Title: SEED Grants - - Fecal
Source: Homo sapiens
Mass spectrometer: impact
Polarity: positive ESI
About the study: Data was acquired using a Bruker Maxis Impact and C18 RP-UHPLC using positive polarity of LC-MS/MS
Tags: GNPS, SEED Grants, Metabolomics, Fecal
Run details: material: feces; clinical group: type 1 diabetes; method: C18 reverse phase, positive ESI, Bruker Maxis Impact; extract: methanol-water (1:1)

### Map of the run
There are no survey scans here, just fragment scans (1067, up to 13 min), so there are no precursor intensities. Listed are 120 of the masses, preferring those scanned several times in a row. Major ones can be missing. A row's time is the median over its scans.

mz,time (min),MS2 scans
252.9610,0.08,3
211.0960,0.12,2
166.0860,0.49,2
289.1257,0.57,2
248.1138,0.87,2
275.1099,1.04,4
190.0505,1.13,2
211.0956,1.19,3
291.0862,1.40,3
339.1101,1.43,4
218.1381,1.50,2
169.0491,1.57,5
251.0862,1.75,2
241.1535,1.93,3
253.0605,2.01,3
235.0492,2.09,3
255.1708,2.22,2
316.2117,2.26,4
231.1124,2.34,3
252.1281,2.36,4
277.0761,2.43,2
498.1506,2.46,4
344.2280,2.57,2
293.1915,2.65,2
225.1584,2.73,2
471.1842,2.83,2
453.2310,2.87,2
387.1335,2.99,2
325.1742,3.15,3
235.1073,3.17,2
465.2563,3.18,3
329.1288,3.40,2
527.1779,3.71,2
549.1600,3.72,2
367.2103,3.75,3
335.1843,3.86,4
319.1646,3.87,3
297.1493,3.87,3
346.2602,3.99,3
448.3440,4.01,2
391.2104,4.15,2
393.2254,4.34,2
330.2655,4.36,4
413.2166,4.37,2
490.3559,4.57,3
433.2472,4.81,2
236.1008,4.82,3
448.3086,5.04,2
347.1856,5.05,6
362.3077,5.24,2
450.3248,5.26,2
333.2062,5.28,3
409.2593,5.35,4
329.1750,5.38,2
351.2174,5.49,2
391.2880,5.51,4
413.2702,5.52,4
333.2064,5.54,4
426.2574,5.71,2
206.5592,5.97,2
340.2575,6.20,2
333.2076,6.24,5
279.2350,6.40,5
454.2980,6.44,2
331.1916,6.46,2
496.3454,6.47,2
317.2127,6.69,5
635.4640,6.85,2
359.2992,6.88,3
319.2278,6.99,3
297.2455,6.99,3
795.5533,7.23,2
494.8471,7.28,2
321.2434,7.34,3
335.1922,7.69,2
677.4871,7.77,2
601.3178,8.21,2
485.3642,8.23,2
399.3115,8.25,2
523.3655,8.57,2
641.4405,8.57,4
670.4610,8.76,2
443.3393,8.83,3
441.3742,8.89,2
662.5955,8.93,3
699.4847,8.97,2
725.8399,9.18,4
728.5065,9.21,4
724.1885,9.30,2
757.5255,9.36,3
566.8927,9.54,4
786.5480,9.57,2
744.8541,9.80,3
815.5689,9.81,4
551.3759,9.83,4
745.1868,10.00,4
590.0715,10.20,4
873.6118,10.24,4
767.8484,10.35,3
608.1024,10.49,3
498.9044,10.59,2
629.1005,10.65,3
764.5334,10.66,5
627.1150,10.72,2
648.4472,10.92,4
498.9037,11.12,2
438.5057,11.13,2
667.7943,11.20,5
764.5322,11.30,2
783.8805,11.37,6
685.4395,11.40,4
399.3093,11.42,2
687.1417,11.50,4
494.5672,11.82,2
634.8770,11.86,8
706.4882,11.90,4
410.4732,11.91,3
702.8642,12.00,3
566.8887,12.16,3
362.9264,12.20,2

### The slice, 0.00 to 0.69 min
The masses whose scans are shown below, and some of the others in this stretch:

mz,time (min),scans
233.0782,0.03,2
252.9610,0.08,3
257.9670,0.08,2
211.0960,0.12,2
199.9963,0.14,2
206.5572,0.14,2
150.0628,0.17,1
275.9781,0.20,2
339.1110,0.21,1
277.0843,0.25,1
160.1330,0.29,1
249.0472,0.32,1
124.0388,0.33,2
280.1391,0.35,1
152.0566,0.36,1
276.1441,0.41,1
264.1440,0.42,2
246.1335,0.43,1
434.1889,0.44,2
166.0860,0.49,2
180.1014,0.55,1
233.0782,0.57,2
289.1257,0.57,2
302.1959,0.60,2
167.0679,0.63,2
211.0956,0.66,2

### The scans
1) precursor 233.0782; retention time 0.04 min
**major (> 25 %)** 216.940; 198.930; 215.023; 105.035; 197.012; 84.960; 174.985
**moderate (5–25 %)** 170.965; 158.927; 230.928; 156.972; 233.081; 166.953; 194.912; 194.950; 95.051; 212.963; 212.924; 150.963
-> Likely inorganic or metal-containing ion. This scan alone may not settle the call.

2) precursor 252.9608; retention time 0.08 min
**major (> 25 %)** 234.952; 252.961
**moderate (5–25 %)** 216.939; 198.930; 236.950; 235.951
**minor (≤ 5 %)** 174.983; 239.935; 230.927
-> Likely inorganic or metal-containing ion.

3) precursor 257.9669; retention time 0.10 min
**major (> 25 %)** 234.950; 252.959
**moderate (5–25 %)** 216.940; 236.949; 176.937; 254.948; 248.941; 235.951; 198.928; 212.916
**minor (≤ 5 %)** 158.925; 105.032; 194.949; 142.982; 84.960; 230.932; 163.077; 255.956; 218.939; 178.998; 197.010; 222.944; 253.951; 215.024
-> Likely inorganic or metal-containing ion.

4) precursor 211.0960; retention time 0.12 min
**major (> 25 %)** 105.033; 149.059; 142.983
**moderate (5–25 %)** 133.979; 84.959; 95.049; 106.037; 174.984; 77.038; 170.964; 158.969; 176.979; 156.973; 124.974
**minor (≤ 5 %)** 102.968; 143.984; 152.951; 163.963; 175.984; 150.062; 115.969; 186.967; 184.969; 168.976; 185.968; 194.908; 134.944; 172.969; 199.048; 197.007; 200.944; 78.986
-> Likely 2-(2-Hydroxyethoxy)ethyl benzoate, O=C(OCCOCCO)c1ccccc1 (C11H14O4, [M+H]+). Likely class: Benzene and substituted derivatives.
Peaks: 149.059: C9H9O2+ (piece *CCOC(=O)c1ccccc1); 105.033: C7H5O+ benzoyl; 95.049: C6H7O+ (C5H8O3 lost); 77.038: C6H5+ phenyl
Structure candidates for C11H14O4 [M+H]+, most likely first: 0.72 2-(2-Hydroxyethoxy)ethyl benzoate, O=C(OCCOCCO)c1ccccc1; 0.28 not listed

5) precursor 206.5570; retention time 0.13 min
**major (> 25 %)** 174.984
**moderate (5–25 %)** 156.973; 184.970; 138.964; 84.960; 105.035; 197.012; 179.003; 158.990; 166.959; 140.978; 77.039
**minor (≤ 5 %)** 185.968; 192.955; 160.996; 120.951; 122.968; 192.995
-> Likely inorganic or metal-containing ion.

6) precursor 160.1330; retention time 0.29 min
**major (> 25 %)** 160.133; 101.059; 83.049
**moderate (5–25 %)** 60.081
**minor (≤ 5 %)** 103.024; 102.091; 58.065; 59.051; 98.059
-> The ion is C8H18NO2+.
Peaks: 160.133: C8H18NO2+ (precursor); 102.091: C5H12NO+ (C3H6O lost); 101.059: C5H9O2+ (C3H9N lost); 98.059: C5H8NO+; 83.049: C5H7O+; 60.081: C3H10N+ (C5H8O2 lost); 59.051: C3H7O+ (C5H11NO lost); 58.065: C3H8N+ (C5H10O2 lost)

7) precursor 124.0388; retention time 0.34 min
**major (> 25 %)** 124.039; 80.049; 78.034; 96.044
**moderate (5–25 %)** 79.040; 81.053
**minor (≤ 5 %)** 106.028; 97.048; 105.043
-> Likely nicotinic acid, O=C(O)c1cccnc1 (C6H5NO2, [M+H]+). Likely class: Pyridines and derivatives.
Peaks: 124.039: C6H6NO2+ (precursor); 106.028: C6H4NO+ (H2O lost); 96.044: C5H6NO+ (CO lost); 80.049: C5H6N+ (CO2 lost); 78.034: C5H4N+ (CH2O2 lost)
Structure candidates for C6H5NO2 [M+H]+, most likely first: 0.89 nicotinic acid, O=C(O)c1cccnc1; 0.11 not listed

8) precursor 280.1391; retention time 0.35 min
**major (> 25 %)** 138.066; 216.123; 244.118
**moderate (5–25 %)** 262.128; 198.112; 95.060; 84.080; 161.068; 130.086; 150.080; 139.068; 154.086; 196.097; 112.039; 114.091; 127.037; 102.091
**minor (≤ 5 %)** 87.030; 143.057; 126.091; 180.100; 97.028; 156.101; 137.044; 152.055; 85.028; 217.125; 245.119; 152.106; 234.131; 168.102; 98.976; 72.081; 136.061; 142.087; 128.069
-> C11H22NO7+; most likely C11H21NO7 as [M+H]+. No structure assigned. Likely class: Carboxylic acids and derivatives.
Peaks: 262.128: C11H20NO6+ (H2O lost); 244.118: C11H18NO5+ (2 H2O lost); 216.123: C10H18NO4+ (CH2O2 + H2O lost); 198.112: C10H16NO3+; 196.097: C10H14NO3+; 154.086: C8H12NO2+; 130.086: C6H12NO2+ (C5H10O5 lost); 126.091: C7H12NO+ (C4H10O6 lost); 114.091: C6H12NO+ (C5H10O6 lost); 112.039: C5H6NO2+; 102.091: C5H12NO+ (C6H10O6 lost); 84.080: C5H10N+ (C6H12O7 lost)

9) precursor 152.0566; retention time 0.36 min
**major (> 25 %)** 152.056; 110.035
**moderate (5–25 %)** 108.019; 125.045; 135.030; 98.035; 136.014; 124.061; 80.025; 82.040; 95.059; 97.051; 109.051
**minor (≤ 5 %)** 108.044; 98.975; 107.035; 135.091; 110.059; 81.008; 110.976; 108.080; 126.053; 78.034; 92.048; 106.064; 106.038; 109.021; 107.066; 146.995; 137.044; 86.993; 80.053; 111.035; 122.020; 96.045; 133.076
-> The ion is C5H6N5O+.
Peaks: 152.056: C5H6N5O+ (precursor); 135.030: C5H3N4O+ (NH3 lost); 125.045: C4H5N4O+ (HCN lost); 110.035: C4H4N3O+ (CH2N2 lost); 109.051: C4H5N4+ (HNCO lost); 108.019: C4H2N3O+ (CH4N2 lost); 107.035: C4H3N4+ (CH3NO lost); 98.035: C3H4N3O+ (C2H2N2 lost); 82.040: C3H4N3+ (C2H2N2O lost); 81.008: C3HN2O+ (C2H5N3 lost); 80.025: C3H2N3+ (C2H4N2O lost)

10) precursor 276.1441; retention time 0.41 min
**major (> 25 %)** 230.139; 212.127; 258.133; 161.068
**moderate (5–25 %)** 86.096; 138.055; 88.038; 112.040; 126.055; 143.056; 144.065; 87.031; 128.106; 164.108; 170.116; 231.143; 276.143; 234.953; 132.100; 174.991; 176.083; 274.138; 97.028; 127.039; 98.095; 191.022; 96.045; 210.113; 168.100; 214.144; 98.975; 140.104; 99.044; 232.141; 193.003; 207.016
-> The ion is C12H22NO6+. Likely class: Carboxylic acids and derivatives.
Peaks: 258.133: C12H20NO5+ (H2O lost); 230.139: C11H20NO4+ (CH2O2 lost); 214.144: C11H20NO3+ (CH2O3 lost); 212.127: C11H18NO3+ (CH2O2 + H2O lost); 210.113: C11H16NO3+; 164.108: C10H14NO+; 144.065: C6H10NO3+ (C6H12O3 lost); 138.055: C7H8NO2+; 128.106: C7H14NO+ (C5H8O5 lost); 127.039: C6H7O3+ (C6H15NO3 lost); 126.055: C6H8NO2+ (C6H14O4 lost); 112.040: C5H6NO2+ (C7H16O4 lost); 99.044: C5H7O2+ (C7H15NO4 lost); 98.095: C6H12N+ (C6H10O6 lost); 97.028: C5H5O2+ (C7H17NO4 lost); 96.045: C5H6NO+ (C7H16O5 lost); 88.038: C3H6NO2+ (C9H16O4 lost); 86.096: C5H12N+ (C7H10O6 lost)
Structure candidates for C12H23NO7 [M+H-H2O]+, most likely first: 0.17 CC(C)CC(NCC(=O)C(O)C(O)C(O)CO)C(=O)O; 0.16 CC(C)CC(NC(C=O)C(O)C(O)C(O)CO)C(=O)O; 0.67 not listed

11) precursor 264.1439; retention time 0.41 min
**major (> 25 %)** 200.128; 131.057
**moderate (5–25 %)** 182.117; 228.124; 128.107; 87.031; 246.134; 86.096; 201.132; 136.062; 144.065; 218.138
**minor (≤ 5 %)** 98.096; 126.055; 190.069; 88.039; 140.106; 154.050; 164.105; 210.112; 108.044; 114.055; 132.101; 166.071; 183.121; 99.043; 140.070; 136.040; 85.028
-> C11H22NO6+; most likely C11H21NO6 as [M+H]+. No structure assigned. Likely class: Carboxylic acids and derivatives.
Peaks: 246.134: C11H20NO5+ (H2O lost); 228.124: C11H18NO4+ (2 H2O lost); 218.138: C10H20NO4+ (CH2O2 lost); 200.128: C10H18NO3+ (CH2O2 + H2O lost); 182.117: C10H16NO2+; 144.065: C6H10NO3+ (C5H12O3 lost); 136.062: C4H10NO4+ (C7H12O2 lost); 128.107: C7H14NO+ (C4H8O5 lost); 98.096: C6H12N+ (C5H10O6 lost); 86.096: C5H12N+ (C6H10O6 lost)
Structure candidates for C11H21NO6 [M+H]+, most likely first: 0.19 CC(C)CC(NCC(=O)C(O)C(O)CO)C(=O)O; 0.16 CC(C)CC(NCC1(O)OCC(O)C1O)C(=O)O (in silico); 0.65 not listed

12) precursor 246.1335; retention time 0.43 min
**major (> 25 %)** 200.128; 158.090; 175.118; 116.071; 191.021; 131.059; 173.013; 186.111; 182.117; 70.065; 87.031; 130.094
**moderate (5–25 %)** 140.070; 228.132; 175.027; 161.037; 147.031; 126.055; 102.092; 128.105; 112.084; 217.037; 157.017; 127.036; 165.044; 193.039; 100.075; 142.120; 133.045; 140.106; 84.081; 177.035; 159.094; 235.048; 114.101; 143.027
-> Best ion formula, uncertain: C11H20NO5+. Another ion of the same compound would help confirm this.

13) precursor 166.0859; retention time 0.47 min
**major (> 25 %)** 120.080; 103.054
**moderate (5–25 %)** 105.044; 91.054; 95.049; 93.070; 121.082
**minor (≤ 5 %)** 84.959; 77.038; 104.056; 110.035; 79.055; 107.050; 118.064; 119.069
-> The ion is C9H12NO2+.
Peaks: 120.080: C8H10N+ (CH2O2 lost); 103.054: C8H7+ (CH5NO2 lost); 95.049: C6H7O+ (C3H5NO lost); 93.070: C7H9+ (C2H3NO2 lost); 91.054: C7H7+ (C2H5NO2 lost); 77.038: C6H5+ (C3H7NO2 lost)

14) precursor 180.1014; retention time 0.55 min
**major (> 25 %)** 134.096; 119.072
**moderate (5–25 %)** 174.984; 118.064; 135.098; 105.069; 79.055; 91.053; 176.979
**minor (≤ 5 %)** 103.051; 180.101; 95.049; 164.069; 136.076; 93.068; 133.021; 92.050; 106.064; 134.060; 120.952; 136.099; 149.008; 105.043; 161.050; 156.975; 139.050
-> C10H14NO2+; most likely C10H13NO2 as [M+H]+. No structure assigned.
Peaks: 180.101: C10H14NO2+ (precursor); 134.096: C9H12N+ (CH2O2 lost); 118.064: C8H8N+ (C2H6O2 lost); 105.069: C8H9+ (C2H5NO2 lost); 91.053: C7H7+ (C3H7NO2 lost); 79.055: C6H7+ (C4H7NO2 lost)
Structure candidates for C10H13NO2 [M+H]+, most likely first: 0.45 N-Methylphenylalanine, CNC(Cc1ccccc1)C(=O)O; 0.55 not listed

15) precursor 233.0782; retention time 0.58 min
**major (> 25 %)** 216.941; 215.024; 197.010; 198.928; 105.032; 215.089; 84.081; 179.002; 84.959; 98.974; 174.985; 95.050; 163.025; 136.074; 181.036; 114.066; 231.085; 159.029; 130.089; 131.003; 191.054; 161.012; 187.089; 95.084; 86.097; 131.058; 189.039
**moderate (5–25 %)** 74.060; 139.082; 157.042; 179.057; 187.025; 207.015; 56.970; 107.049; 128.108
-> Low-mass fragments fit 86.097 C5H12N+, 84.081 C5H10N+, 74.060 C3H8NO+.

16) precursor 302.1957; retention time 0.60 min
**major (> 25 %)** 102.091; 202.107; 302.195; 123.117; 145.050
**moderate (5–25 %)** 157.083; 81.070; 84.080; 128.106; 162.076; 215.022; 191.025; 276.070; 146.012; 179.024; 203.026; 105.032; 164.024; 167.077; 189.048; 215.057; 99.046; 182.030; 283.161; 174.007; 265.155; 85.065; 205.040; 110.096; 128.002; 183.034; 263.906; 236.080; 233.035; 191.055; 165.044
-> C15H28NO5+; most likely C15H27NO5 as [M+H]+. No structure assigned. This scan alone may not settle the call.
Peaks: 302.195: C15H28NO5+ (precursor); 202.107: C9H16NO4+ (C6H12O lost); 162.076: C6H12NO4+ (C9H16O lost); 145.050: C6H9O4+ (C9H19NO lost); 128.106: C7H14NO+ (C8H14O4 lost); 123.117: C9H15+ (C6H13NO5 lost); 110.096: C7H12N+ (C8H16O5 lost); 105.032: C7H5O+; 102.091: C5H12NO+; 99.046: C5H7O2+; 85.065: C5H9O+; 84.080: C5H10N+; 81.070: C6H9+
Structure candidates for C15H27NO5 [M+H]+, most likely first: 0.42 CC1(C)CC(O)CC(C)(C)N1CCOC(=O)CCC(=O)O; 0.58 not listed

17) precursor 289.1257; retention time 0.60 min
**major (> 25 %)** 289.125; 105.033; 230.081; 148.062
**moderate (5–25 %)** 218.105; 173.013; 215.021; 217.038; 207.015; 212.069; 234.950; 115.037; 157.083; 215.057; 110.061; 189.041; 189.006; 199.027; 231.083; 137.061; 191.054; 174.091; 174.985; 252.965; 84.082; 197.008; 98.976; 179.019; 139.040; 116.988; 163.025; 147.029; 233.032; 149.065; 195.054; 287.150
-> Mass differences fit C5H8O4 to 157.083. Low-mass fragments fit 84.082 C5H10N+.

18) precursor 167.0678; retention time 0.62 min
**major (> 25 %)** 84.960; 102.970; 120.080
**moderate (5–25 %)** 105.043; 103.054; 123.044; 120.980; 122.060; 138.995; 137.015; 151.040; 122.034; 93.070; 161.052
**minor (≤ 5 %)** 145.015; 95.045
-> Likely inorganic or metal-containing ion.

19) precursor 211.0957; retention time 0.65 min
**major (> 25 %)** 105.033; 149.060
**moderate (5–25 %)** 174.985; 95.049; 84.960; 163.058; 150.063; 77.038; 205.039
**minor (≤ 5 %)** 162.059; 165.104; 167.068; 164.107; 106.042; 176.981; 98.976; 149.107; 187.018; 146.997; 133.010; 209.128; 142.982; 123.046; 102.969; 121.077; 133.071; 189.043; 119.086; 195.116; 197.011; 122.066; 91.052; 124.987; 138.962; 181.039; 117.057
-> [M+H]+ of C11H14O4; best candidate, uncertain: 2-(2-Hydroxyethoxy)ethyl benzoate, O=C(OCCOCCO)c1ccccc1. Likely class: Benzene and substituted derivatives. This scan alone may not settle the call.
Peaks: 149.060: C9H9O2+ (C2H6O2 lost); 105.033: C7H5O+ (C4H10O3 lost); 95.049: C6H7O+ (C5H8O3 lost); 77.038: C6H5+ (C5H10O4 lost)
Structure candidates for C11H14O4 [M+H]+, most likely first: 0.65 2-(2-Hydroxyethoxy)ethyl benzoate, O=C(OCCOCCO)c1ccccc1; 0.35 not listed

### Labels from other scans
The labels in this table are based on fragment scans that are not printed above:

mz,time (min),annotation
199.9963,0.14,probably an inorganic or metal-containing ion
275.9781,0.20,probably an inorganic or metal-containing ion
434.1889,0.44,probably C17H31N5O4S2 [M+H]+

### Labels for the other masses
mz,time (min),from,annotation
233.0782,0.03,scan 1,probably an inorganic or metal-containing ion
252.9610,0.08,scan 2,probably an inorganic or metal-containing ion
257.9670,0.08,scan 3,probably an inorganic or metal-containing ion
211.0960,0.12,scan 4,"likely 2-(2-Hydroxyethoxy)ethyl benzoate, C11H14O4 [M+H]+, usually a lab contaminant"
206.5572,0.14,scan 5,probably an inorganic or metal-containing ion
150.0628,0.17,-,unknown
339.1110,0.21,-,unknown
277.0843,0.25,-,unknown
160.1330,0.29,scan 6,C8H18NO2+
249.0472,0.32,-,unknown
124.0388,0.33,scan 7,"likely nicotinic acid, C6H5NO2 [M+H]+"
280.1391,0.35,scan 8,probably C11H21NO7 [M+H]+
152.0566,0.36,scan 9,C5H6N5O+
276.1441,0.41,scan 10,C12H22NO6+
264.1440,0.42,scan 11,probably C11H21NO6 [M+H]+
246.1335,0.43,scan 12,tentatively C11H20NO5+
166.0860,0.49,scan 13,C9H12NO2+
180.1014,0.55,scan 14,probably C10H13NO2 [M+H]+
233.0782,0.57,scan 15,unknown
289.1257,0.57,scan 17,unknown
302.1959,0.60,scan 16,probably C15H27NO5 [M+H]+
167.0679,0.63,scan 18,probably an inorganic or metal-containing ion
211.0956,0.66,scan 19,"tentatively 2-(2-Hydroxyethoxy)ethyl benzoate, C11H14O4 [M+H]+, usually a lab contaminant"